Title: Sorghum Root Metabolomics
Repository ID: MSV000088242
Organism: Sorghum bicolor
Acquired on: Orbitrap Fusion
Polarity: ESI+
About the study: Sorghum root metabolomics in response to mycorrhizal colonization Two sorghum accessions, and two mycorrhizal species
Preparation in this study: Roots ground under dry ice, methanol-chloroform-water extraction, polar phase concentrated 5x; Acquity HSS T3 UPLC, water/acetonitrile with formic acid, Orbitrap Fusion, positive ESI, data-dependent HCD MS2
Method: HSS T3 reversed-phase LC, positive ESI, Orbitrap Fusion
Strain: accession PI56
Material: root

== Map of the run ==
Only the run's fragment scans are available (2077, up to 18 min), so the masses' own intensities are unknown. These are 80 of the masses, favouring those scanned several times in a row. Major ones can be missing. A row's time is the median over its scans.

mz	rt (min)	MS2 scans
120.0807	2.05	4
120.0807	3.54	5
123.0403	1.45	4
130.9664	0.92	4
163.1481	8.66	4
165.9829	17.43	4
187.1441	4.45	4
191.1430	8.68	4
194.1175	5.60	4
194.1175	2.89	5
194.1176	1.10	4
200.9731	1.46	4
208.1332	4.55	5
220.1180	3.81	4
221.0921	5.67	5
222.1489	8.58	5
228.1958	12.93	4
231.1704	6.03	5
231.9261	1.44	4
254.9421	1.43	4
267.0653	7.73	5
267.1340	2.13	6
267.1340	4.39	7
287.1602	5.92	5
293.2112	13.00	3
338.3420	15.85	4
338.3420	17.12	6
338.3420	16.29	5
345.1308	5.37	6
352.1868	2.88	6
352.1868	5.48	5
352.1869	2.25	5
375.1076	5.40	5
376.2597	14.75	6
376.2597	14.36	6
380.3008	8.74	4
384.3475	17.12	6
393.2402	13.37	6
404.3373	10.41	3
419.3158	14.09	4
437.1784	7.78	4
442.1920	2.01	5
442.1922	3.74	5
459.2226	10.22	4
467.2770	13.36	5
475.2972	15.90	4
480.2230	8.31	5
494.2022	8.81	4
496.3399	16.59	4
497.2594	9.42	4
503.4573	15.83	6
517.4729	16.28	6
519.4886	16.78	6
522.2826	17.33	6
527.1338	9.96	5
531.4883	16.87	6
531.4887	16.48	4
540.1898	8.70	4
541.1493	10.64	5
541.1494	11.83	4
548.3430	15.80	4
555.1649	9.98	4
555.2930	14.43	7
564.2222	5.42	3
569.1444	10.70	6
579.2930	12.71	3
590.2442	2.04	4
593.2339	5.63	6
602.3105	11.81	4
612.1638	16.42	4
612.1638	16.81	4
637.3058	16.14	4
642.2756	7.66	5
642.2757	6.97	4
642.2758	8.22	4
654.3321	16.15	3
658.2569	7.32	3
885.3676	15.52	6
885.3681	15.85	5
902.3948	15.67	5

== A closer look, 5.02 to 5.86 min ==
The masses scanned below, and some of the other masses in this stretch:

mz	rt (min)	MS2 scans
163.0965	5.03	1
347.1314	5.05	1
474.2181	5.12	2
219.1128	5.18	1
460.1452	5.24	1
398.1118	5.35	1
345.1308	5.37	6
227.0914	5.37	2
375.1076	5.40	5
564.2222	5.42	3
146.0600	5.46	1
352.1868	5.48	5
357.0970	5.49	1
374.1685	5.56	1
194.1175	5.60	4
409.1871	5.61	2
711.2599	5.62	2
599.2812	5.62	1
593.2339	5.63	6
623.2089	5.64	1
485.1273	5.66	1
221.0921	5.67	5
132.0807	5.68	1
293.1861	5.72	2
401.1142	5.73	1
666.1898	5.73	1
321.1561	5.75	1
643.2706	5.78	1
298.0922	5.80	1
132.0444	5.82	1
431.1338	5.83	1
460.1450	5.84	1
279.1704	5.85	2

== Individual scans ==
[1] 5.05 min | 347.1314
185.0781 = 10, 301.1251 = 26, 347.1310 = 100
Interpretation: Ion formula probably C13H24NaO9+. A better scan would help confirm this.
Peaks:
  m/z 185.0781 C7H14NaO4+ loss of C6H10O5
  m/z 301.1251 C12H22NaO7+ loss of CH2O2
  m/z 347.1310 precursor

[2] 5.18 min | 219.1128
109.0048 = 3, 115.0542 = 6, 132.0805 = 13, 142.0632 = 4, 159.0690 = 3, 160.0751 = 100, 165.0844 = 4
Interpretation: [M+H]+, C12H14N2O2, CC(=O)NCCc1c[nH]c2ccc(O)cc12, N-Acetylserotonin [level 2]. Class: Indoles and derivatives.
Peaks:
  m/z 115.0542 C9H7+ loss of C3H8N2O2
  m/z 132.0805 C9H10N+ loss of C3H5NO2
  m/z 160.0751 C10H10NO+ (*CCc1c[nH]c2ccc(O)cc12)

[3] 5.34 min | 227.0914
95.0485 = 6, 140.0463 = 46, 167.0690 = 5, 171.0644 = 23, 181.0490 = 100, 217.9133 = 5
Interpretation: [M+H]+ of C11H14O5; a weak lead is COc1cc(C(=O)CCO)cc(OC)c1O or something close to it. Likely class: Organooxygen compounds.
Peaks:
  m/z 95.0485 C6H7O+ loss of C5H8O4
  m/z 140.0463 C7H8O3+•
  m/z 167.0690 C9H11O3+ loss of C2H4O2
  m/z 171.0644 C8H11O4+ loss of C3H4O
  m/z 181.0490 C9H9O4+ loss of C2H6O
Ranked candidates for C11H14O5 [M+H]+:
  COc1cc(C(=O)CCO)cc(OC)c1O 30%
  3-hydroxy-1-(3-hydroxy-4,5-dimethoxyphenyl)propan-1-one, COc1cc(C(=O)CCO)cc(O)c1OC 4%
  not listed 66%

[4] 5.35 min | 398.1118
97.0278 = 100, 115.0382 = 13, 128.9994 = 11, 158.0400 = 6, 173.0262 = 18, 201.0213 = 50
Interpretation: Ion formula probably C14H24NO10S+.
Peaks:
  m/z 97.0278 C5H5O2+
  m/z 115.0382 C5H7O3+
  m/z 128.9994 C5H5O2S+
  m/z 173.0262 C7H9O3S+
  m/z 201.0213 C8H9O4S+ loss of C6H15NO6

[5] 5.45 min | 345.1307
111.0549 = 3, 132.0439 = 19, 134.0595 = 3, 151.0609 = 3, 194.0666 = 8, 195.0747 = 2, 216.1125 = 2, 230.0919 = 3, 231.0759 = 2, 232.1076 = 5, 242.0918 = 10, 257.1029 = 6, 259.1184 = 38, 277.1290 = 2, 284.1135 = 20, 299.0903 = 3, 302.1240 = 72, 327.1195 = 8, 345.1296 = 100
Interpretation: Probably not a sample metabolite as such: calcium adduct ion, CaC11H26N2O6Na+.

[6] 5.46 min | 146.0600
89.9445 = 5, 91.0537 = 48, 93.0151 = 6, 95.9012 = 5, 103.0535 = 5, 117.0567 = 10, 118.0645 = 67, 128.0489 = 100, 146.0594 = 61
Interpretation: Composition C9H8NO+; not identified further. Possibly formed in the source.
Peaks:
  m/z 91.0537 C7H7+ loss of C2HNO
  m/z 103.0535 C8H7+ loss of HNCO
  m/z 118.0645 C8H8N+ loss of CO
  m/z 128.0489 C9H6N+ loss of H2O
  m/z 146.0594 precursor

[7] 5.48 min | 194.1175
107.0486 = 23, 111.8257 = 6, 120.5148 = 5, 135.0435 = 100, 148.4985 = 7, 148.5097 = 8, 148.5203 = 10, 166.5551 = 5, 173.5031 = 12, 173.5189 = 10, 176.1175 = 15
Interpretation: Composition C11H16NO2+; not identified further.
Peaks:
  m/z 107.0486 C7H7O+ loss of C4H9NO
  m/z 135.0435 C8H7O2+ loss of C3H9N

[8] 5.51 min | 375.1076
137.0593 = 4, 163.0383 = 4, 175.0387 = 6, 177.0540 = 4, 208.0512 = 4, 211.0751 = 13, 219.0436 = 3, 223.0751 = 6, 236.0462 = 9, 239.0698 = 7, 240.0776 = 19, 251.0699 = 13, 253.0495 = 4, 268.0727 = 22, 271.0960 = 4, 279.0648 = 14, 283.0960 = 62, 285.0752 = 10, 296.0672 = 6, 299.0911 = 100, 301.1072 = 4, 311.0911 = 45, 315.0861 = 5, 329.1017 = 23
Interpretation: Likely formula C19H18O8 ([M+H]+, ion C19H19O8+).

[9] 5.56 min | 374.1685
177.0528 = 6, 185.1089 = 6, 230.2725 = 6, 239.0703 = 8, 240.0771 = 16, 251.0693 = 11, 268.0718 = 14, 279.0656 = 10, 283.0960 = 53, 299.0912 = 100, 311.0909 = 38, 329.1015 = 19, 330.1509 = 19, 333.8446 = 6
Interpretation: Composition C17H25N3NaO5+; not identified further. This ion alone may not settle the call.

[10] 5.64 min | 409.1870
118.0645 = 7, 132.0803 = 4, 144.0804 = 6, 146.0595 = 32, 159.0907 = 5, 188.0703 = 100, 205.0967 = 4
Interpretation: Composition C22H25N4O4+; not identified further. Likely class: Indoles and derivatives.
Peaks:
  m/z 118.0645 C8H8N+
  m/z 144.0804 C10H10N+
  m/z 146.0595 C9H8NO+
  m/z 159.0907 C10H11N2+
  m/z 188.0703 C11H10NO2+

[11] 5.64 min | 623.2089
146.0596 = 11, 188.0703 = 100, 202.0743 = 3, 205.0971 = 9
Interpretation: Ion formula probably C28H35N2O14+. This ion alone may not settle the call.
Peaks:
  m/z 146.0596 C9H8NO+
  m/z 188.0703 C11H10NO2+
  m/z 205.0971 C11H13N2O2+

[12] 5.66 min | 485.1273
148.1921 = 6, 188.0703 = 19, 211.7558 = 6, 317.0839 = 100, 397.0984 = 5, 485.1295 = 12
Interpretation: Ion formula probably C19H26NaO13+. A better scan would help confirm this.

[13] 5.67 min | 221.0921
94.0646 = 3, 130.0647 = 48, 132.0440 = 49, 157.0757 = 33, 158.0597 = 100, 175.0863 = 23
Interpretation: Tentatively Oxindolylalanine, NC(CC1C(=O)Nc2ccccc21)C(=O)O (C11H12N2O3, [M+H]+).
Peaks:
  m/z 130.0647 C9H8N+ loss of C2H5NO3
  m/z 132.0440 C8H6NO+ loss of C3H7NO2
  m/z 157.0757 C10H9N2+ loss of CH2O2 + H2O
  m/z 158.0597 C10H8NO+ loss of CH5NO2
  m/z 175.0863 C10H11N2O+ loss of CH2O2
Ranked candidates for C11H12N2O3 [M+H]+:
  Oxindolylalanine, NC(CC1C(=O)Nc2ccccc21)C(=O)O 57%
  O=C(O)C1CC2c3ccccc3NOC2N1 6%
  O=C(O)C1CC2(O)c3ccccc3NC2N1 5%
  not listed 32%

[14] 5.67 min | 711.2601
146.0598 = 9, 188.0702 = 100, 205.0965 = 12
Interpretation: Tentative formulas, best first: C32H43N2O16+ 0.09. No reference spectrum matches.

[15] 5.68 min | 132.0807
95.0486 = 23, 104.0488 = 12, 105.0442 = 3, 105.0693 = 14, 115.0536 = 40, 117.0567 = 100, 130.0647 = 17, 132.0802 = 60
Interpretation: Composition C9H10N+; not identified further. Possibly formed in the source.
Peaks:
  m/z 104.0488 C7H6N+ loss of C2H4
  m/z 105.0693 C8H9+ loss of HCN
  m/z 115.0536 C9H7+ loss of NH3
  m/z 117.0567 C8H7N+•
  m/z 132.0802 precursor

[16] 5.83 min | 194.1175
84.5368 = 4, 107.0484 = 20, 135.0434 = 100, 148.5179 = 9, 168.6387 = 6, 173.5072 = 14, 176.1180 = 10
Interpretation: Composition C11H16NO2+; not identified further.
Peaks:
  m/z 107.0484 C7H7O+ loss of C4H9NO
  m/z 135.0434 C8H7O2+ loss of C3H9N

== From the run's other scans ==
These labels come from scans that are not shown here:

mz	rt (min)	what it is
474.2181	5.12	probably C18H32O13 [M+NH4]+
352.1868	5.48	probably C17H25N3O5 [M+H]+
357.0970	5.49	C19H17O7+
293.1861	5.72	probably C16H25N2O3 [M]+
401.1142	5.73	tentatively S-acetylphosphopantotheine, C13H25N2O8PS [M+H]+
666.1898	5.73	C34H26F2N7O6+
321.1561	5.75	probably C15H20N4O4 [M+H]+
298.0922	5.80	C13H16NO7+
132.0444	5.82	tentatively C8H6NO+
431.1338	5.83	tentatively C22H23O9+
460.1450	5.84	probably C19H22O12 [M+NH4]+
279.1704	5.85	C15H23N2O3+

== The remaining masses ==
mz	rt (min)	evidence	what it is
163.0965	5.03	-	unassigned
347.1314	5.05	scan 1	tentatively C13H24NaO9+
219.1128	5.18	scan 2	putatively N-Acetylserotonin, C12H14N2O2 [M+H]+
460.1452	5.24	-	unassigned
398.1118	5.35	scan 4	tentatively C14H24NO10S+
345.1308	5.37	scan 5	probably a calcium adduct ion
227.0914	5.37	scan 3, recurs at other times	tentatively COc1cc(C(=O)CCO)cc(OC)c1O or an isomer, C11H14O5 [M+H]+ (perhaps background, or a peak's tail)
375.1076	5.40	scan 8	probably C19H18O8 [M+H]+
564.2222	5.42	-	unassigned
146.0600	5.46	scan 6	C9H8NO+
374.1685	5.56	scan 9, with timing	probably [M+Na]+ of the molecule that gives 352.1868 (C17H25N3O5)
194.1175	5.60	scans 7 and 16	C11H16NO2+
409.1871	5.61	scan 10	C22H25N4O4+
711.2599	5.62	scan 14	unassigned
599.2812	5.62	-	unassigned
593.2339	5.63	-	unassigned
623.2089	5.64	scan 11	tentatively C28H35N2O14+
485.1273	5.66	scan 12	tentatively C19H26NaO13+
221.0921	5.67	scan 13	tentatively Oxindolylalanine, C11H12N2O3 [M+H]+
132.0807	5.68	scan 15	C9H10N+
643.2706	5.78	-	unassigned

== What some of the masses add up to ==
- At 5.48 min, 2 masses probably come from one molecule, C17H25N3O5: 352.1868 [M+H]+ and 374.1685 [M+Na]+.